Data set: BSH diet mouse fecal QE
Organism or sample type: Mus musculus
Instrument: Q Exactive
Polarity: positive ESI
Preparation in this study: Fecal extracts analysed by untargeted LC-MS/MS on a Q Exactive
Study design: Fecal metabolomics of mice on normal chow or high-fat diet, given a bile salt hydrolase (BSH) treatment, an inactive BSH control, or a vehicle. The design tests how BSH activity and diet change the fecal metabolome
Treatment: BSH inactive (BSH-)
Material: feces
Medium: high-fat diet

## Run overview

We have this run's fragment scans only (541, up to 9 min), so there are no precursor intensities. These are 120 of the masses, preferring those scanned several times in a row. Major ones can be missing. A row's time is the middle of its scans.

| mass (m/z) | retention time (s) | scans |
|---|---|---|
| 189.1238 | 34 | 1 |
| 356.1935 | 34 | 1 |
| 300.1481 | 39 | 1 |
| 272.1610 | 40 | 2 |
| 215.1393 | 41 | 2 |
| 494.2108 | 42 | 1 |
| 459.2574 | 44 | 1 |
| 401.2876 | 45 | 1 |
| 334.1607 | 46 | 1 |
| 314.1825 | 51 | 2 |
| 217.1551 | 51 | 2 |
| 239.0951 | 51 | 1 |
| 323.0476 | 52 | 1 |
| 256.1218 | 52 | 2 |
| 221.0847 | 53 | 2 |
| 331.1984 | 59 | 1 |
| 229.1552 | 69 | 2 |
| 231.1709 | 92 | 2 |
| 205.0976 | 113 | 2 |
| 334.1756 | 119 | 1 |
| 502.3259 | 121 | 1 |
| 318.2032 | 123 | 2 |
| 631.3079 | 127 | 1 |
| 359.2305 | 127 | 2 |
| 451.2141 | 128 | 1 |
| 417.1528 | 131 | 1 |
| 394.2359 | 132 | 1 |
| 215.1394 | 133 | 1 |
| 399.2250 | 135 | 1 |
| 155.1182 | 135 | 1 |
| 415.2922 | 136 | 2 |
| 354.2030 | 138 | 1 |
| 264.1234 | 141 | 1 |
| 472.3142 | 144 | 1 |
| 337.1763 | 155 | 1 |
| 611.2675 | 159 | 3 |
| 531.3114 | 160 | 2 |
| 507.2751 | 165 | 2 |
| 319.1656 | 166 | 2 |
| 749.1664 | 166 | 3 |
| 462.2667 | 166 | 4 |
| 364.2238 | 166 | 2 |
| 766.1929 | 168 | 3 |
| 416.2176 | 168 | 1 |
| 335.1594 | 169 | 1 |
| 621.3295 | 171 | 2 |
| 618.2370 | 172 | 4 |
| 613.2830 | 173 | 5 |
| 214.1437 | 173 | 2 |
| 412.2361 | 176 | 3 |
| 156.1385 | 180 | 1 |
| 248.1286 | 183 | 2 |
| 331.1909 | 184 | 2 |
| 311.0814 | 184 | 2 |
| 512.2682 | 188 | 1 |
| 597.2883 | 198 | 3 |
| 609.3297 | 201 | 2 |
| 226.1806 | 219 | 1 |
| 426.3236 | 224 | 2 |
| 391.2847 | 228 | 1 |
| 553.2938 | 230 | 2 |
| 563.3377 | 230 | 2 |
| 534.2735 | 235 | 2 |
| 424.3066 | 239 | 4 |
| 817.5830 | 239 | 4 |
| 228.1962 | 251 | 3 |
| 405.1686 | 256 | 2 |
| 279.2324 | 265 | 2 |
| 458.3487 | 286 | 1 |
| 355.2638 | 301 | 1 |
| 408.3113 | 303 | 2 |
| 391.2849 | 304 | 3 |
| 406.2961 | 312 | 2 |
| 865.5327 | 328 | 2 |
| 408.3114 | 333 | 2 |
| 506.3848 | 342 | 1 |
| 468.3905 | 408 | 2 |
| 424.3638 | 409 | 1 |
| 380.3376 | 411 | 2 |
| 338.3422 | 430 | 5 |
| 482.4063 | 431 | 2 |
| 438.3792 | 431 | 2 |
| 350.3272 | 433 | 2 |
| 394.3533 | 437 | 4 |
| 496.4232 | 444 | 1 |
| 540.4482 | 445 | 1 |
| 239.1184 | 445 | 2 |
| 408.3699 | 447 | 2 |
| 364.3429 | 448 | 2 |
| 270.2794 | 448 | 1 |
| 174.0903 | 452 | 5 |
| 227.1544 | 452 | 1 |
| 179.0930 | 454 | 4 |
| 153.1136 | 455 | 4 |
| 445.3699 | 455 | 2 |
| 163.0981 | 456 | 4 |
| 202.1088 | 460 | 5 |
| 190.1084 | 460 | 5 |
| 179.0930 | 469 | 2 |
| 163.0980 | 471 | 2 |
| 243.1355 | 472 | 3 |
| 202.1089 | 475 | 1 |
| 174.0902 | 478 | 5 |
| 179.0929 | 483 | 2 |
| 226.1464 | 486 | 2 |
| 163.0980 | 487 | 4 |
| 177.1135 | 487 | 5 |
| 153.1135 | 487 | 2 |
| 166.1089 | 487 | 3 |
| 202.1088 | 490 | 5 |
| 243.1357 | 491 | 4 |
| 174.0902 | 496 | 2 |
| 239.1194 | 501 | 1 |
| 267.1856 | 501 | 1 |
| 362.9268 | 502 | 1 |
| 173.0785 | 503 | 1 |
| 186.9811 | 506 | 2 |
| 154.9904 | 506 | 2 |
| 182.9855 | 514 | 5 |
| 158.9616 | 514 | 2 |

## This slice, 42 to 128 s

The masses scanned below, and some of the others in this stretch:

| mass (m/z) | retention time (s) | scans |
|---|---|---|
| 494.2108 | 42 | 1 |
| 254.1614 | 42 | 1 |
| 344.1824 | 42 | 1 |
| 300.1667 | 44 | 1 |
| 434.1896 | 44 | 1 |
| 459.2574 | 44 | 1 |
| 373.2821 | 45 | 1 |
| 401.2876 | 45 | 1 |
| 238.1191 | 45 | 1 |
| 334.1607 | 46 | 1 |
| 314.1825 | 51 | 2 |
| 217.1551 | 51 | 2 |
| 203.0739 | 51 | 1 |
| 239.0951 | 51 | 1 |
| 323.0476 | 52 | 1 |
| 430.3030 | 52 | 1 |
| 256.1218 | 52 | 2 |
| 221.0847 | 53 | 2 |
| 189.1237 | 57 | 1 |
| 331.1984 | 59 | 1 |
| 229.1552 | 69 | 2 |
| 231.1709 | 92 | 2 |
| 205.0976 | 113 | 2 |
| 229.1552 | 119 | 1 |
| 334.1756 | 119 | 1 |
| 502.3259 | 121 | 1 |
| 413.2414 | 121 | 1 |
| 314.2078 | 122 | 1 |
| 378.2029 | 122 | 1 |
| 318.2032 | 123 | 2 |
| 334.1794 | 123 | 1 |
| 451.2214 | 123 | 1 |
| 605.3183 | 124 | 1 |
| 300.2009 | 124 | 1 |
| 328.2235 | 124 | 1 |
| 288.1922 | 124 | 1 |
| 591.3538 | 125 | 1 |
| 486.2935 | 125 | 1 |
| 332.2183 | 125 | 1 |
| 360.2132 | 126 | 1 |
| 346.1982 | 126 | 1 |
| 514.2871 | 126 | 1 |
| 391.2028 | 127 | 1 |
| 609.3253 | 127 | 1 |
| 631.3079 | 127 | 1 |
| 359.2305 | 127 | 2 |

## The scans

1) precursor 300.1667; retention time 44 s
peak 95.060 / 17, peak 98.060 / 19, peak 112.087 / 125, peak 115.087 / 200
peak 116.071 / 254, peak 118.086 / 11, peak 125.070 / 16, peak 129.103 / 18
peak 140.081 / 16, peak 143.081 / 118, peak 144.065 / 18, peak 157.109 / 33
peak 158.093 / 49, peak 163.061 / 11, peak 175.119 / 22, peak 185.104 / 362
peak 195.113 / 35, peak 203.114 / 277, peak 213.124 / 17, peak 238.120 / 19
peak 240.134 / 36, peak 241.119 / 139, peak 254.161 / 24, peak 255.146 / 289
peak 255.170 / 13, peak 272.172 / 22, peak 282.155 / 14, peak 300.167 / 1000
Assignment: C12H22N5O4+; most likely C12H21N5O4 as [M+H]+. No structure assigned.
Peaks: 95.060 = C5H7N2+; 98.060 = C5H8NO+; 112.087 = C5H10N3+ (C7H12N2O4 lost); 115.087 = C5H11N2O+ (C7H11N3O3 lost); 116.071 = C5H10NO2+ (C7H12N4O2 lost); 125.070 = C6H9N2O+ (C6H13N3O3 lost); 129.103 = C6H13N2O+ (C6H9N3O3 lost); 140.081 = C6H10N3O+ (C6H12N2O3 lost); 143.081 = C6H11N2O2+ (C6H11N3O2 lost); 144.065 = C6H10NO3+ (C6H12N4O lost); 157.109 = C6H13N4O+ (C6H9NO3 lost); 158.093 = C6H12N3O2+ (C6H10N2O2 lost); 175.119 = C6H15N4O2+ (C6H7NO2 lost); 185.104 = C7H13N4O2+ (C5H9NO2 lost); 195.113 = C10H15N2O2+ (C2H7N3O2 lost); 203.114 = C7H15N4O3+ (C5H7NO lost); 213.124 = C10H17N2O3+ (C2H5N3O lost); 240.134 = C11H18N3O3+ (CH4N2O lost); 241.119 = C11H17N2O4+ (CH5N3 lost); 254.161 = C11H20N5O2+ (CH2O2 lost); 255.146 = C11H19N4O3+ (CH3NO lost); 272.172 = C11H22N5O3+ (CO lost); 300.167 = precursor
Chance of each structure for C12H21N5O4 [M+H]+: N=C(N)NCCCC(NC=O)C(=O)N1CCCC1C(=O)O (in silico) (15%); other (85%)

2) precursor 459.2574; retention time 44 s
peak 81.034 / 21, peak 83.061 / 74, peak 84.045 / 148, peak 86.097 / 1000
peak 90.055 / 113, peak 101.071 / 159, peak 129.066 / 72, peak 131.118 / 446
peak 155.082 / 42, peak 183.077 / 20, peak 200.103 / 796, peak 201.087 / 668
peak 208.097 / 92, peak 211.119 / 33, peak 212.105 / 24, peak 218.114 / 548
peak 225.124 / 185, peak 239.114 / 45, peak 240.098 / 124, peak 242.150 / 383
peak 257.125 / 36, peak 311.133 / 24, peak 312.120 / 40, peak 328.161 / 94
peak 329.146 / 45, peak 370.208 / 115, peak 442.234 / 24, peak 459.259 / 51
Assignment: C19H35N6O7+; most likely C19H34N6O7 as [M+H]+. No structure assigned. Likely class: Polypeptides.
Peaks: 83.061 = C4H7N2+; 84.045 = C4H6NO+; 86.097 = C5H12N+; 90.055 = C3H8NO2+; 101.071 = C4H9N2O+; 129.066 = C5H9N2O2+; 131.118 = C6H15N2O+; 155.082 = C7H11N2O2+; 200.103 = C8H14N3O3+; 201.087 = C8H13N2O4+; 208.097 = C11H14NO3+; 218.114 = C8H16N3O4+; 225.124 = C11H17N2O3+; 239.114 = C10H15N4O3+; 240.098 = C10H14N3O4+; 242.150 = C11H20N3O3+; 312.120 = C13H18N3O6+ (C6H17N3O lost); 328.161 = C13H22N5O5+ (C6H13NO2 lost); 329.146 = C13H21N4O6+ (C6H14N2O lost); 370.208 = C16H28N5O5+ (C3H7NO2 lost); 459.259 = precursor
Chance of each structure for C19H34N6O7 [M+H]+: CCC(C)C(N)C(=O)NC(CCC(N)=O)C(=O)NC(CCC(N)=O)C(=O)NC(C)C(=O)O (in silico) (9%); CC(C)CC(N)C(=O)NC(CCC(N)=O)C(=O)NC(CCC(N)=O)C(=O)NC(C)C(=O)O (in silico) (4%); other (87%)

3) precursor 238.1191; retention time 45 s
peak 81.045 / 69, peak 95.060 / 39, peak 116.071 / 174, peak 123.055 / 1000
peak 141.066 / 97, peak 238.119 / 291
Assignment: C11H16N3O3+; most likely C11H15N3O3 as [M+H]+. No structure assigned. Likely class: Carboxylic acids and derivatives.
Peaks: 81.045 = C4H5N2+ (C7H11NO3 lost); 116.071 = C5H10NO2+ (C6H6N2O lost); 123.055 = C6H7N2O+ (C5H9NO2 lost); 141.066 = C6H9N2O2+ (C5H7NO lost); 238.119 = precursor
Chance of each structure for C11H15N3O3 [M+H]+: O=C(O)C1CCCN1C(=O)CCc1c[nH]cn1 (in silico) (21%); other (79%)

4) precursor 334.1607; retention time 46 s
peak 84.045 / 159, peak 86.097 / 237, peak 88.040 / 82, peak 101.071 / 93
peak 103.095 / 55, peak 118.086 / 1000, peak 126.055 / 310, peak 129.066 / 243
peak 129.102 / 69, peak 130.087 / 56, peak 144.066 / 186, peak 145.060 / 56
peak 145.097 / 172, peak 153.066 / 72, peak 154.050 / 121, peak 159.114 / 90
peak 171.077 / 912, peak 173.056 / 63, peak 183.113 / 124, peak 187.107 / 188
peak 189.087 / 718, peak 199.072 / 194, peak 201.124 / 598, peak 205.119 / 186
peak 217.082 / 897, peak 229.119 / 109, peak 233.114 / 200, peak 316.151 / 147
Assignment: C13H24N3O7+; most likely C13H23N3O7 as [M+H]+. No structure assigned.
Peaks: 84.045 = C4H6NO+; 86.097 = C5H12N+; 88.040 = C3H6NO2+; 101.071 = C4H9N2O+; 118.086 = C5H12NO2+; 126.055 = C6H8NO2+; 129.066 = C5H9N2O2+; 129.102 = C6H13N2O+; 130.087 = C6H12NO2+; 144.066 = C6H10NO3+ (C7H14N2O4 lost); 145.060 = C5H9N2O3+ (C8H15NO4 lost); 145.097 = C6H13N2O2+ (C7H11NO5 lost); 153.066 = C7H9N2O2+ (C6H15NO5 lost); 154.050 = C7H8NO3+ (C6H16N2O4 lost); 159.114 = C7H15N2O2+ (C6H9NO5 lost); 171.077 = C7H11N2O3+ (C6H13NO4 lost); 173.056 = C6H9N2O4+ (C7H15NO3 lost); 183.113 = C9H15N2O2+ (C4H9NO5 lost); 187.107 = C8H15N2O3+ (C5H9NO4 lost); 189.087 = C7H13N2O4+ (C6H11NO3 lost); 199.072 = C8H11N2O4+ (C5H13NO3 lost); 201.124 = C9H17N2O3+ (C4H7NO4 lost); 205.119 = C8H17N2O4+ (C5H7NO3 lost); 217.082 = C8H13N2O5+ (C5H11NO2 lost); 229.119 = C10H17N2O4+ (C3H7NO3 lost); 233.114 = C9H17N2O5+ (C4H7NO2 lost); 316.151 = C13H22N3O6+ (H2O lost)
Chance of each structure for C13H23N3O7 [M+H]+: Thr-Asp-Val, CC(C)C(NC(=O)C(CC(=O)O)NC(=O)C(N)C(C)O)C(=O)O (30%); Asp-Thr-Val, CC(C)C(NC(=O)C(NC(=O)C(N)CC(=O)O)C(C)O)C(=O)O (5%); other (65%)

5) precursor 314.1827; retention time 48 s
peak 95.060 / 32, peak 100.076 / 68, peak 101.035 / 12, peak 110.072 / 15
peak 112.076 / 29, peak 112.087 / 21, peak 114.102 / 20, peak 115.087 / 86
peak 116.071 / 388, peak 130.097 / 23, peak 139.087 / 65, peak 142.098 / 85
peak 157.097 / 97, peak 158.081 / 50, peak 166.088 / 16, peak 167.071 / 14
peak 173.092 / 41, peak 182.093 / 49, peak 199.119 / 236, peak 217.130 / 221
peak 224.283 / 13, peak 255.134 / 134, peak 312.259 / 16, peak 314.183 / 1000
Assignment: C13H24N5O4+; most likely C13H23N5O4 as [M+H]+. No structure assigned.
Peaks: 95.060 = C5H7N2+; 100.076 = C5H10NO+; 112.076 = C6H10NO+; 112.087 = C5H10N3+; 114.102 = C5H12N3+; 115.087 = C5H11N2O+ (C8H13N3O3 lost); 116.071 = C5H10NO2+ (C8H14N4O2 lost); 130.097 = C5H12N3O+ (C8H12N2O3 lost); 139.087 = C7H11N2O+ (C6H13N3O3 lost); 142.098 = C6H12N3O+ (C7H12N2O3 lost); 157.097 = C7H13N2O2+ (C6H11N3O2 lost); 158.081 = C7H12NO3+ (C6H12N4O lost); 173.092 = C7H13N2O3+ (C6H11N3O lost); 182.093 = C8H12N3O2+ (C5H12N2O2 lost); 199.119 = C8H15N4O2+ (C5H9NO2 lost); 217.130 = C8H17N4O3+ (C5H7NO lost); 255.134 = C12H19N2O4+ (CH5N3 lost); 314.183 = precursor
Chance of each structure for C13H23N5O4 [M+H]+: CC(=O)NC(CCCNC(=N)N)C(=O)N1CCCC1C(=O)O (in silico) (21%); other (79%)

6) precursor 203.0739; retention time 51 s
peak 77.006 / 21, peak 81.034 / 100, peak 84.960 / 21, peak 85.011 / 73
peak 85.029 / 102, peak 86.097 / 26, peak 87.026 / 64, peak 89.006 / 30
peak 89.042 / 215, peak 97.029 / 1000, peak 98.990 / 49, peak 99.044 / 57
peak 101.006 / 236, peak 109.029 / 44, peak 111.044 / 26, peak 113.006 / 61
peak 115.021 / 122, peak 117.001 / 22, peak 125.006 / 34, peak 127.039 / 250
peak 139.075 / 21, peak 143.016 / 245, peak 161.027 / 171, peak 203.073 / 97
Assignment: Best ion formula, uncertain: C9H15O3S+.
Peaks: 81.034 = C5H5O+ (C4H10O2S lost); 85.011 = C4H5S+ (C5H10O3 lost); 85.029 = C4H5O2+ (C5H10OS lost); 87.026 = C4H7S+ (C5H8O3 lost); 89.042 = C4H9S+ (C5H6O3 lost); 97.029 = C5H5O2+ (C4H10OS lost); 98.990 = C4H3OS+ (C5H12O2 lost); 99.044 = C5H7O2+ (C4H8OS lost); 101.006 = C4H5OS+ (C5H10O2 lost); 109.029 = C6H5O2+; 113.006 = C5H5OS+ (C4H10O2 lost); 115.021 = C5H7OS+ (C4H8O2 lost); 127.039 = C6H7O3+ (C3H8S lost); 143.016 = C6H7O2S+ (C3H8O lost); 161.027 = C6H9O3S+ (C3H6 lost); 203.073 = precursor

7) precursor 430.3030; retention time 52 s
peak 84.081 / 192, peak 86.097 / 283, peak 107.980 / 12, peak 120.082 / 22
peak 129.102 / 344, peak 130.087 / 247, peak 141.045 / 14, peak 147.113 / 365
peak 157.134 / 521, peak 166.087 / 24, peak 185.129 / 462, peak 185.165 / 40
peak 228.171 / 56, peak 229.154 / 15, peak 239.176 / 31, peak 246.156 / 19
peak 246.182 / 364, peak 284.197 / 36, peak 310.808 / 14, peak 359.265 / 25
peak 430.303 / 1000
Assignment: C20H40N5O5+; most likely C20H39N5O5 as [M+H]+. No structure assigned. Likely class: Polypeptides.
Peaks: 84.081 = C5H10N+; 86.097 = C5H12N+; 120.082 = C8H10N+; 129.102 = C6H13N2O+; 130.087 = C6H12NO2+; 147.113 = C6H15N2O2+; 157.134 = C8H17N2O+; 166.087 = C9H12NO2+; 185.129 = C9H17N2O2+; 185.165 = C10H21N2O+; 228.171 = C11H22N3O2+; 239.176 = C13H23N2O2+ (C7H17N3O3 lost); 246.182 = C11H24N3O3+ (C9H16N2O2 lost); 284.197 = C14H26N3O3+ (C6H14N2O2 lost); 359.265 = C17H35N4O4+ (C3H5NO lost); 430.303 = precursor
Chance of each structure for C20H39N5O5 [M+H]+: CC(C)CC(NC(=O)C(C)N)C(=O)NC(C(=O)NC(CCCCN)C(=O)O)C(C)C (in silico) (8%); CCC(C)C(NC(=O)C(C)N)C(=O)NC(C(=O)NC(CCCCN)C(=O)O)C(C)C (in silico) (5%); other (87%)

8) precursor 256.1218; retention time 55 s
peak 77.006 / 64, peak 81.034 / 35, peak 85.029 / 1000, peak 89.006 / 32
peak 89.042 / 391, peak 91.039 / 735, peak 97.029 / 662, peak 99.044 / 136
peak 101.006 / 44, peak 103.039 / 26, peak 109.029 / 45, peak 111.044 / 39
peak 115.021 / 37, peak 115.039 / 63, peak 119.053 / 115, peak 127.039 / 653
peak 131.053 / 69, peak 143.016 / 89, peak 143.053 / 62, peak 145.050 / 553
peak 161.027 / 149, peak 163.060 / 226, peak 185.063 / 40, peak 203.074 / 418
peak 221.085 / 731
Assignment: [M+NH4]+ of C9H18O5S; best candidate, uncertain: IPTG, CC(C)SC1OC(CO)C(O)C(O)C1O. Likely class: Organooxygen compounds.
Peaks: 77.006 = C2H5OS+ (C7H17NO4 lost); 85.029 = C4H5O2+; 89.042 = C4H9S+ (C5H13NO5 lost); 91.039 = C3H7O3+ (C6H15NO2S lost); 97.029 = C5H5O2+; 99.044 = C5H7O2+; 101.006 = C4H5OS+; 109.029 = C6H5O2+; 115.039 = C5H7O3+; 119.053 = C5H11OS+ (C4H11NO4 lost); 127.039 = C6H7O3+; 131.053 = C6H11OS+; 143.016 = C6H7O2S+; 143.053 = C7H11OS+; 145.050 = C6H9O4+; 161.027 = C6H9O3S+; 163.060 = C6H11O5+; 185.063 = C9H13O2S+; 203.074 = C9H15O3S+ (2 H2O + NH3 lost); 221.085 = C9H17O4S+ (H2O + NH3 lost)
Chance of each structure for C9H18O5S [M+NH4]+: IPTG, CC(C)SC1OC(CO)C(O)C(O)C1O (59%); 2-(hydroxymethyl)-6-propylsulfanyloxane-3,4,5-triol, CCCSC1OC(CO)C(O)C(O)C1O (11%); CC(C)SC1OC(C(O)CO)C(O)C1O (4%); CCCSC1OC(C(O)CO)C(O)C1O (3%); other (23%)

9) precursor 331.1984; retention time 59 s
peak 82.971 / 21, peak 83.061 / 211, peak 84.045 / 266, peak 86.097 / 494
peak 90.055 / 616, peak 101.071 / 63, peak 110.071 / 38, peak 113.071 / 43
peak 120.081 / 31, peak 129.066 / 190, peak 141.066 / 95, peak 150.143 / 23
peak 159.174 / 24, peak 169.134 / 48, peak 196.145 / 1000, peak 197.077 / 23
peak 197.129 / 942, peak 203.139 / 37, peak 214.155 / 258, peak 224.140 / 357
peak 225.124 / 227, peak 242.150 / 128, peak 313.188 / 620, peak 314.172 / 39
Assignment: C14H27N4O5+; most likely C14H26N4O5 as [M+H]+. No structure assigned.
Peaks: 83.061 = C4H7N2+; 84.045 = C4H6NO+; 86.097 = C5H12N+; 90.055 = C3H8NO2+; 101.071 = C4H9N2O+; 113.071 = C5H9N2O+; 129.066 = C5H9N2O2+; 141.066 = C6H9N2O2+ (C8H18N2O3 lost); 169.134 = C9H17N2O+ (C5H10N2O4 lost); 196.145 = C10H18N3O+ (C4H9NO4 lost); 197.129 = C10H17N2O2+ (C4H10N2O3 lost); 214.155 = C10H20N3O2+ (C4H7NO3 lost); 224.140 = C11H18N3O2+ (C3H9NO3 lost); 225.124 = C11H17N2O3+ (C3H10N2O2 lost); 242.150 = C11H20N3O3+ (C3H7NO2 lost); 313.188 = C14H25N4O4+ (H2O lost)
Chance of each structure for C14H26N4O5 [M+H]+: Gln-Leu-Ala, CC(C)CC(NC(=O)C(N)CCC(N)=O)C(=O)NC(C)C(=O)O (20%); other (80%)

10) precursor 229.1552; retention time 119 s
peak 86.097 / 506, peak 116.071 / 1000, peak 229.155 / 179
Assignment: C11H21N2O3+; most likely C11H20N2O3 as [M+H]+. No structure assigned. Likely class: Carboxylic acids and derivatives.
Peaks: 86.097 = C5H12N+ (C6H9NO3 lost); 116.071 = C5H10NO2+ (C6H11NO lost); 229.155 = precursor
Chance of each structure for C11H20N2O3 [M+H]+: H-Ile-Pro-OH, CCC(C)C(N)C(=O)N1CCCC1C(=O)O (29%); Leucylproline, CC(C)CC(N)C(=O)N1CCCC1C(=O)O (17%); other (54%)

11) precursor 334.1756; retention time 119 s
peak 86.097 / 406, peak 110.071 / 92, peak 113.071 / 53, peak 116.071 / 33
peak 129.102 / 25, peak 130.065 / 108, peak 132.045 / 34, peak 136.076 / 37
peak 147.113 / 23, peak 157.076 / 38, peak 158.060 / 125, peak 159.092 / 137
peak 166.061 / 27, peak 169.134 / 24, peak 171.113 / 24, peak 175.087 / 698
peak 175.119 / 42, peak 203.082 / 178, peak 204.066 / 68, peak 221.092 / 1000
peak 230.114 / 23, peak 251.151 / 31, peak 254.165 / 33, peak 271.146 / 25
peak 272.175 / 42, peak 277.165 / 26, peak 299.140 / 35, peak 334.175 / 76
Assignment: C17H24N3O4+; most likely C17H23N3O4 as [M+H]+. No structure assigned.
Peaks: 86.097 = C5H12N+; 110.071 = C5H8N3+; 113.071 = C5H9N2O+; 130.065 = C9H8N+; 158.060 = C10H8NO+ (C7H16N2O3 lost); 159.092 = C10H11N2+ (C7H13NO4 lost); 175.087 = C10H11N2O+ (C7H13NO3 lost); 203.082 = C11H11N2O2+ (C6H13NO2 lost); 204.066 = C11H10NO3+ (C6H14N2O lost); 221.092 = C11H13N2O3+ (C6H11NO lost); 272.175 = C16H22N3O+ (CH2O3 lost); 334.175 = precursor
Chance of each structure for C17H23N3O4 [M+H]+: CC(C)CC(N)C(=O)NC(CC1C(=O)Nc2ccccc21)C(=O)O (in silico) (11%); other (89%)

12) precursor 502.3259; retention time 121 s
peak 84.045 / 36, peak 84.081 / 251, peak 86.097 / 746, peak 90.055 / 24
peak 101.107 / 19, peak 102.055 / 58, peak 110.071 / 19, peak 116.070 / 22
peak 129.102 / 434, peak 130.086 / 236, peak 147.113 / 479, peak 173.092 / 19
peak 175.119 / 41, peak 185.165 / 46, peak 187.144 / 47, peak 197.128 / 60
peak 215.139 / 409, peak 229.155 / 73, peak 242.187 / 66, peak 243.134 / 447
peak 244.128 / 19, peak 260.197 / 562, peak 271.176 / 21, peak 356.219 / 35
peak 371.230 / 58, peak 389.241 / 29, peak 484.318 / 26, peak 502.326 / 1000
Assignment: C23H44N5O7+; most likely C23H43N5O7 as [M+H]+. No structure assigned. Likely class: Polypeptides.
Peaks: 84.045 = C4H6NO+; 84.081 = C5H10N+; 86.097 = C5H12N+; 102.055 = C4H8NO2+; 129.102 = C6H13N2O+; 130.086 = C6H12NO2+; 147.113 = C6H15N2O2+; 175.119 = C6H15N4O2+; 185.165 = C10H21N2O+; 187.144 = C9H19N2O2+; 197.128 = C10H17N2O2+; 215.139 = C10H19N2O3+; 229.155 = C11H21N2O3+; 242.187 = C12H24N3O2+; 243.134 = C11H19N2O4+; 260.197 = C12H26N3O3+; 356.219 = C17H30N3O5+ (C6H14N2O2 lost); 371.230 = C17H31N4O5+ (C6H13NO2 lost); 502.326 = precursor

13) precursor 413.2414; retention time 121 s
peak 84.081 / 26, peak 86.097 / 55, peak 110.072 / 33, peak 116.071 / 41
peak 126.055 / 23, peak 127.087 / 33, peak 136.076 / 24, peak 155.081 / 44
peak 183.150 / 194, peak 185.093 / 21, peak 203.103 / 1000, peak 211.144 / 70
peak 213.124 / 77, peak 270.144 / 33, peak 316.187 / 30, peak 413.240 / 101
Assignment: C19H33N4O6+; most likely C19H32N4O6 as [M+H]+. No structure assigned. Likely class: Polypeptides.
Peaks: 86.097 = C5H12N+; 116.071 = C5H10NO2+; 155.081 = C7H11N2O2+; 183.150 = C10H19N2O+; 203.103 = C8H15N2O4+; 211.144 = C11H19N2O2+; 213.124 = C10H17N2O3+; 413.240 = precursor
Chance of each structure for C19H32N4O6 [M+H]+: CCC(C)C(NC(=O)C1CCCN1)C(=O)N1CCCC1C(=O)NC(CO)C(=O)O (in silico) (11%); CC(C)CC(NC(=O)C1CCCN1)C(=O)N1CCCC1C(=O)NC(CO)C(=O)O (in silico) (4%); other (85%)

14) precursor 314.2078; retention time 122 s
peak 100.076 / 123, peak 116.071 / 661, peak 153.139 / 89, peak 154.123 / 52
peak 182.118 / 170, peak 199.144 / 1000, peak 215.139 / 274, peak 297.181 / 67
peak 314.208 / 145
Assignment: C15H28N3O4+; most likely C15H27N3O4 as [M+H]+. No structure assigned. Likely class: Carboxylic acids and derivatives.
Peaks: 100.076 = C5H10NO+; 116.071 = C5H10NO2+ (C10H18N2O2 lost); 153.139 = C9H17N2+ (C6H11NO4 lost); 154.123 = C9H16NO+ (C6H12N2O3 lost); 182.118 = C10H16NO2+ (C5H12N2O2 lost); 199.144 = C10H19N2O2+ (C5H9NO2 lost); 215.139 = C10H19N2O3+ (C5H9NO lost); 297.181 = C15H25N2O4+ (NH3 lost); 314.208 = precursor

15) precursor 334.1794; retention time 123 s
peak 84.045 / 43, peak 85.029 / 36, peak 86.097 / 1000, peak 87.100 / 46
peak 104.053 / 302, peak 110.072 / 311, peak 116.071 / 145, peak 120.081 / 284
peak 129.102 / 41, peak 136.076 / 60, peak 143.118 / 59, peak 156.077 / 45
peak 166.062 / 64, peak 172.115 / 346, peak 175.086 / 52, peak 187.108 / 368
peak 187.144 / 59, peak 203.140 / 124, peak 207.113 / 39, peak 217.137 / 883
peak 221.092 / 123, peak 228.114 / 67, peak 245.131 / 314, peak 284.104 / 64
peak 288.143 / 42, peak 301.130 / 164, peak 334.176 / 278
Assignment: [M+H]+ of C14H27N3O4S; a weak lead is Met-Leu-Ala, CSCCC(N)C(=O)NC(CC(C)C)C(=O)NC(C)C(=O)O or something close to it.
Peaks: 84.045 = C4H6NO+; 86.097 = C5H12N+; 104.053 = C4H10NS+; 110.072 = C5H8N3+; 116.071 = C5H10NO2+; 120.081 = C8H10N+; 129.102 = C6H13N2O+; 136.076 = C8H10NO+; 143.118 = C7H15N2O+ (C7H13NO3S lost); 156.077 = C6H10N3O2+ (C8H18O2S lost); 166.062 = C7H8N3O2+; 172.115 = C9H18NS+ (C5H10N2O4 lost); 175.086 = C10H11N2O+; 187.108 = C8H15N2O3+ (C6H13NOS lost); 187.144 = C9H19N2O2+ (C5H9NO2S lost); 203.140 = C9H19N2O3+ (C5H9NOS lost); 217.137 = C10H21N2OS+ (C4H7NO3 lost)
Chance of each structure for C14H27N3O4S [M+H]+: Met-Leu-Ala, CSCCC(N)C(=O)NC(CC(C)C)C(=O)NC(C)C(=O)O (13%); Met-Ile-Ala, CCC(C)C(NC(=O)C(N)CCSC)C(=O)NC(C)C(=O)O (9%); other (78%)

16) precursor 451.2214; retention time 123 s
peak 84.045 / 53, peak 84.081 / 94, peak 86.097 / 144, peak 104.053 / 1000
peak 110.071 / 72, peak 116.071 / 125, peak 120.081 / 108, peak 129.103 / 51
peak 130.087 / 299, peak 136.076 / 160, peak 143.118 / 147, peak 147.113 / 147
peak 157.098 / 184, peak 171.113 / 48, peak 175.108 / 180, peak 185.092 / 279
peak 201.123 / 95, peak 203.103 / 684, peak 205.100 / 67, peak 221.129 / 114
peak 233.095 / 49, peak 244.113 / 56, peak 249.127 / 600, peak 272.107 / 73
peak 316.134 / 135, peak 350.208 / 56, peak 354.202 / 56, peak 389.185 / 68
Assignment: Best ion formula, uncertain: C21H31N4O7+. This spectrum alone may not be enough to confirm it.
Peaks: 84.045 = C4H6NO+; 84.081 = C5H10N+; 86.097 = C5H12N+; 110.071 = C5H8N3+; 116.071 = C5H10NO2+; 120.081 = C8H10N+; 129.103 = C6H13N2O+; 130.087 = C6H12NO2+; 136.076 = C8H10NO+; 143.118 = C7H15N2O+; 147.113 = C6H15N2O2+; 157.098 = C7H13N2O2+; 171.113 = C8H15N2O2+; 175.108 = C7H15N2O3+; 185.092 = C8H13N2O3+; 201.123 = C9H17N2O3+; 203.103 = C8H15N2O4+; 221.129 = C12H17N2O2+; 244.113 = C18H14N+; 249.127 = C18H17O+; 272.107 = C19H14NO+; 350.208 = C18H28N3O4+ (C3H3NO3 lost); 354.202 = C17H28N3O5+ (C4H3NO2 lost)
Chance of each structure for C21H30N4O7 [M+H]+: CC(C)CC(NC(=O)CNC(=O)C(CC(=O)O)NC(=O)C(N)Cc1ccccc1)C(=O)O (in silico) (9%); CCC(C)C(NC(=O)CNC(=O)C(CC(=O)O)NC(=O)C(N)Cc1ccccc1)C(=O)O (in silico) (4%); other (87%)

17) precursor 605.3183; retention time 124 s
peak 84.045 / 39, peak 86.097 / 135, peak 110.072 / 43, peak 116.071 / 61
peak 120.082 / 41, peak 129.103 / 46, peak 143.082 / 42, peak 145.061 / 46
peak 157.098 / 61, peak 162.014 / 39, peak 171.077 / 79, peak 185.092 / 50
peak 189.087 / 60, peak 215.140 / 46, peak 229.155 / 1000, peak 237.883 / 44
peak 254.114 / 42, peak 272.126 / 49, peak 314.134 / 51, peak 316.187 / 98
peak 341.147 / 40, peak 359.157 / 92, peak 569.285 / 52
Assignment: Small ions: 171.077 C7H11N2O3+, 157.098 C7H13N2O2+, 116.071 C5H10NO2+, 86.097 C5H12N+. No formula scored well. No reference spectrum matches.

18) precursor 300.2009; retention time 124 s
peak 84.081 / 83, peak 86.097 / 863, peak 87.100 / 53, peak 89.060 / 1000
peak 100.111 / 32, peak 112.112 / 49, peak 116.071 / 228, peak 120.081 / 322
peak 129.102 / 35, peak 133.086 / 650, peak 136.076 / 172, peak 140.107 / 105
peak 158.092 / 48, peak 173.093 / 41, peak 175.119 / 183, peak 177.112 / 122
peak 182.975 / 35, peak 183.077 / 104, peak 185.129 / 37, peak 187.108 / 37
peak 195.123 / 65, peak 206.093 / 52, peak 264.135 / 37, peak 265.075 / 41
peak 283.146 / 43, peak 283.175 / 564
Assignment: Composition C12H30NO7+; not identified further. Likely class: Organooxygen compounds.
Peaks: 89.060 = C4H9O2+; 133.086 = C6H13O3+; 195.123 = C8H19O5+ (C4H11NO2 lost); 283.175 = C12H27O7+ (NH3 lost)

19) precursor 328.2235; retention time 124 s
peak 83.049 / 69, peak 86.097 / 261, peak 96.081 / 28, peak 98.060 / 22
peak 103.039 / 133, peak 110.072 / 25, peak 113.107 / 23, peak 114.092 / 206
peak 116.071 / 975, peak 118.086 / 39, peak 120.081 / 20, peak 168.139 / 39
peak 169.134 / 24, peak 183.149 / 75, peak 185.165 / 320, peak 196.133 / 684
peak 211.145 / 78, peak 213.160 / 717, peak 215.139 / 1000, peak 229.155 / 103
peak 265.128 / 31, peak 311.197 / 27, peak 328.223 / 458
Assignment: C16H30N3O4+; most likely C16H29N3O4 as [M+H]+. No structure assigned.
Peaks: 83.049 = C5H7O+; 86.097 = C5H12N+; 103.039 = C4H7O3+; 114.092 = C6H12NO+; 116.071 = C5H10NO2+; 183.149 = C10H19N2O+ (C6H11NO3 lost); 185.165 = C10H21N2O+ (C6H9NO3 lost); 196.133 = C11H18NO2+ (C5H12N2O2 lost); 211.145 = C11H19N2O2+ (C5H11NO2 lost); 213.160 = C11H21N2O2+ (C5H9NO2 lost); 215.139 = C10H19N2O3+ (C6H11NO lost); 229.155 = C11H21N2O3+ (C5H9NO lost); 328.223 = precursor
Chance of each structure for C16H29N3O4 [M+H]+: CC(C)C(NC(=O)CCCCCN)C(=O)N1CCCC1C(=O)O (in silico) (7%); Leu-Val-Pro, CC(C)CC(N)C(=O)NC(C(=O)N1CCCC1C(=O)O)C(C)C (4%); other (89%)

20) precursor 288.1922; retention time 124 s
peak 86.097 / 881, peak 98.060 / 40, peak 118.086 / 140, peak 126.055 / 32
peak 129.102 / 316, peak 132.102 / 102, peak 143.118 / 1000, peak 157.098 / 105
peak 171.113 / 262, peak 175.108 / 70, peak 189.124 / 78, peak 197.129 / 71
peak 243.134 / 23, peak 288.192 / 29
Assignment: C13H26N3O4+; most likely C13H25N3O4 as [M+H]+. No structure assigned.
Peaks: 86.097 = C5H12N+; 98.060 = C5H8NO+ (C8H18N2O3 lost); 118.086 = C5H12NO2+ (C8H14N2O2 lost); 129.102 = C6H13N2O+ (C7H13NO3 lost); 132.102 = C6H14NO2+ (C7H12N2O2 lost); 143.118 = C7H15N2O+ (C6H11NO3 lost); 157.098 = C7H13N2O2+ (C6H13NO2 lost); 171.113 = C8H15N2O2+ (C5H11NO2 lost); 175.108 = C7H15N2O3+ (C6H11NO lost); 189.124 = C8H17N2O3+ (C5H9NO lost); 197.129 = C10H17N2O2+ (C3H9NO2 lost); 288.192 = precursor
Chance of each structure for C13H25N3O4 [M+H]+: Gly-Ile-Val, CCC(C)C(NC(=O)CN)C(=O)NC(C(=O)O)C(C)C (23%); Gly-Leu-Val, CC(C)CC(NC(=O)CN)C(=O)NC(C(=O)O)C(C)C (7%); other (70%)

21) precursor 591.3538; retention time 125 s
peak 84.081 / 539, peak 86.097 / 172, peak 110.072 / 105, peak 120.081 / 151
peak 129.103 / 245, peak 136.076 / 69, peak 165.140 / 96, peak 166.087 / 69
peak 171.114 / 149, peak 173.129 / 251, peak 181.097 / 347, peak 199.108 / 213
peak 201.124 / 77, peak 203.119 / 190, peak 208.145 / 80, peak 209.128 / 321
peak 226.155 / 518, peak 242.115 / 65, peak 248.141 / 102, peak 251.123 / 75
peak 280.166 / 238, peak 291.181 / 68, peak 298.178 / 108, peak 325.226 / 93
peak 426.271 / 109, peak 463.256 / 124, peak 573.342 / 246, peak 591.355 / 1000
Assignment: Mass differences fit H2O to 573.342. Small ions: 173.129 C8H17N2O2+, 171.114 C8H15N2O2+, 166.087 C9H12NO2+, 136.076 C8H10NO+, 129.103 C6H13N2O+, 120.081 C8H10N+, 110.072 C5H8N3+, 86.097 C5H12N+, 84.081 C5H10N+. Possible markers: 120.081 (phenylalanine immonium), 110.072 (histidine immonium), 86.097 (leucine or isoleucine immonium). No formula scored well. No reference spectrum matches.

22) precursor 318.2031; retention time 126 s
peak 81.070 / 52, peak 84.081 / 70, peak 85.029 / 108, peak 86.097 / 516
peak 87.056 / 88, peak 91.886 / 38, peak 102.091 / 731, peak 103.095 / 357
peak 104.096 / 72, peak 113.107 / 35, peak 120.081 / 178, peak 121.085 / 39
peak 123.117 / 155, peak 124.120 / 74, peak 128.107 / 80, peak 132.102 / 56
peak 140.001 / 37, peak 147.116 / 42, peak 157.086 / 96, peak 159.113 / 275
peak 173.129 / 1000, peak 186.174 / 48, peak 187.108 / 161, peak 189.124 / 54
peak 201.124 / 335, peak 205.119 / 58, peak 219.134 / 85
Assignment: C14H28N3O5+; most likely C14H27N3O5 as [M+H]+. No structure assigned. Likely class: Carboxylic acids and derivatives.
Peaks: 81.070 = C6H9+; 84.081 = C5H10N+; 85.029 = C4H5O2+; 86.097 = C5H12N+; 87.056 = C3H7N2O+; 102.091 = C5H12NO+; 120.081 = C8H10N+; 123.117 = C9H15+ (C5H13N3O5 lost); 128.107 = C7H14NO+ (C7H14N2O4 lost); 132.102 = C6H14NO2+ (C8H14N2O3 lost); 147.116 = C11H15+; 157.086 = C8H13O3+ (C6H15N3O2 lost); 159.113 = C7H15N2O2+ (C7H13NO3 lost); 173.129 = C8H17N2O2+ (C6H11NO3 lost); 187.108 = C8H15N2O3+ (C6H13NO2 lost); 189.124 = C8H17N2O3+ (C6H11NO2 lost); 201.124 = C9H17N2O3+ (C5H11NO2 lost); 205.119 = C8H17N2O4+ (C6H11NO lost); 219.134 = C9H19N2O4+ (C5H9NO lost)
Chance of each structure for C14H27N3O5 [M+H]+: Ser-Ile-Val, CCC(C)C(NC(=O)C(N)CO)C(=O)NC(C(=O)O)C(C)C (23%); Ser-Leu-Val, CC(C)CC(NC(=O)C(N)CO)C(=O)NC(C(=O)O)C(C)C (9%); Leu-Ser-Val, CC(C)CC(N)C(=O)NC(CO)C(=O)NC(C(=O)O)C(C)C (9%); Ile-Ser-Val, CCC(C)C(N)C(=O)NC(CO)C(=O)NC(C(=O)O)C(C)C (4%); other (55%)

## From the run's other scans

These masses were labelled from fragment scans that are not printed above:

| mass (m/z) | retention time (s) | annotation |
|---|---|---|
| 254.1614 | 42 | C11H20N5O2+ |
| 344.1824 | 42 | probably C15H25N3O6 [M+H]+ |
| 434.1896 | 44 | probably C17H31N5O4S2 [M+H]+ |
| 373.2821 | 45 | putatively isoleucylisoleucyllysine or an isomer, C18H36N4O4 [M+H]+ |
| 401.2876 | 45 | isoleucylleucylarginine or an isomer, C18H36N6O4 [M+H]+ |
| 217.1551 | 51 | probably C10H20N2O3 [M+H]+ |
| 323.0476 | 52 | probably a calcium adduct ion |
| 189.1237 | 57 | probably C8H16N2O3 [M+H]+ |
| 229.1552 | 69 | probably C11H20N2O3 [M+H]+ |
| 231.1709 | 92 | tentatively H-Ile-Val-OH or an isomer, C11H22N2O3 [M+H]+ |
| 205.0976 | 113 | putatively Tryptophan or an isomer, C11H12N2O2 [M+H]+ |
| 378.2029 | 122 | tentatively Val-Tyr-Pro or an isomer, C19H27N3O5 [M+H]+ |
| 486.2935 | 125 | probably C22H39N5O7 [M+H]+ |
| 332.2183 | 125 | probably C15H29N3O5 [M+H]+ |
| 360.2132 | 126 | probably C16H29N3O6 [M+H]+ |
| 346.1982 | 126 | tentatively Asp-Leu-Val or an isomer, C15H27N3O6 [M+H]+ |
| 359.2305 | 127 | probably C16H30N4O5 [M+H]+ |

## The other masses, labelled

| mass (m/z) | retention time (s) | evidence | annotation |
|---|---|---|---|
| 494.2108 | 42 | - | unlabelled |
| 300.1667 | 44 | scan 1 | probably C12H21N5O4 [M+H]+ |
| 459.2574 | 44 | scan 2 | probably C19H34N6O7 [M+H]+ |
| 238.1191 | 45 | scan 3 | probably C11H15N3O3 [M+H]+ |
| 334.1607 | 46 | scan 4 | probably C13H23N3O7 [M+H]+ |
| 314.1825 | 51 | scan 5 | probably C13H23N5O4 [M+H]+ |
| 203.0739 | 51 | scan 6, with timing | probably [M+H-2H2O]+ of the molecule that gives 256.1218 (tentatively IPTG), usually a lab contaminant |
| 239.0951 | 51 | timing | probably [M+H]+ of the molecule that gives 256.1218 (tentatively IPTG), usually a lab contaminant |
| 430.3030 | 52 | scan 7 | probably C20H39N5O5 [M+H]+ |
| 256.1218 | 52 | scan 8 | tentatively IPTG, C9H18O5S [M+NH4]+, usually a lab contaminant |
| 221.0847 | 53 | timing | probably [M+H-H2O]+ of the molecule that gives 256.1218 (tentatively IPTG), usually a lab contaminant |
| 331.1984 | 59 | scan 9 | probably C14H26N4O5 [M+H]+ |
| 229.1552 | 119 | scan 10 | probably C11H20N2O3 [M+H]+ |
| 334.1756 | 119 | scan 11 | probably C17H23N3O4 [M+H]+ |
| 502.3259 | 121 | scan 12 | probably C23H43N5O7 [M+H]+ |
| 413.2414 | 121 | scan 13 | probably C19H32N4O6 [M+H]+ |
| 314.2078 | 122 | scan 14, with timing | probably [M+H-H2O]+ of the molecule that gives 332.2183 (C15H29N3O5) |
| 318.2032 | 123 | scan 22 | probably C14H27N3O5 [M+H]+ |
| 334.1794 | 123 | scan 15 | tentatively Met-Leu-Ala or an isomer, C14H27N3O4S [M+H]+ |
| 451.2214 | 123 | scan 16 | tentatively C21H31N4O7+ |
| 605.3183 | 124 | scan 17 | unlabelled |
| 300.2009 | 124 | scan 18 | C12H30NO7+ |
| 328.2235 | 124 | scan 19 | probably C16H29N3O4 [M+H]+ |
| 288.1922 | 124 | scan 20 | probably C13H25N3O4 [M+H]+ |
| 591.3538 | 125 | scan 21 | unlabelled |
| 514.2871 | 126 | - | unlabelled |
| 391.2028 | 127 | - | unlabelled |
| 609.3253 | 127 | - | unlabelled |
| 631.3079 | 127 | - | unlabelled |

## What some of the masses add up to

- At 52 s, 4 masses probably come from one molecule, tentatively IPTG (C9H18O5S), usually a lab contaminant: 256.1218 [M+NH4]+, 239.0951 [M+H]+, 221.0847 [M+H-H2O]+ and 203.0739 [M+H-2H2O]+.
- At 125 s, 2 masses probably come from one molecule, C15H29N3O5: 332.2183 [M+H]+ and 314.2078 [M+H-H2O]+.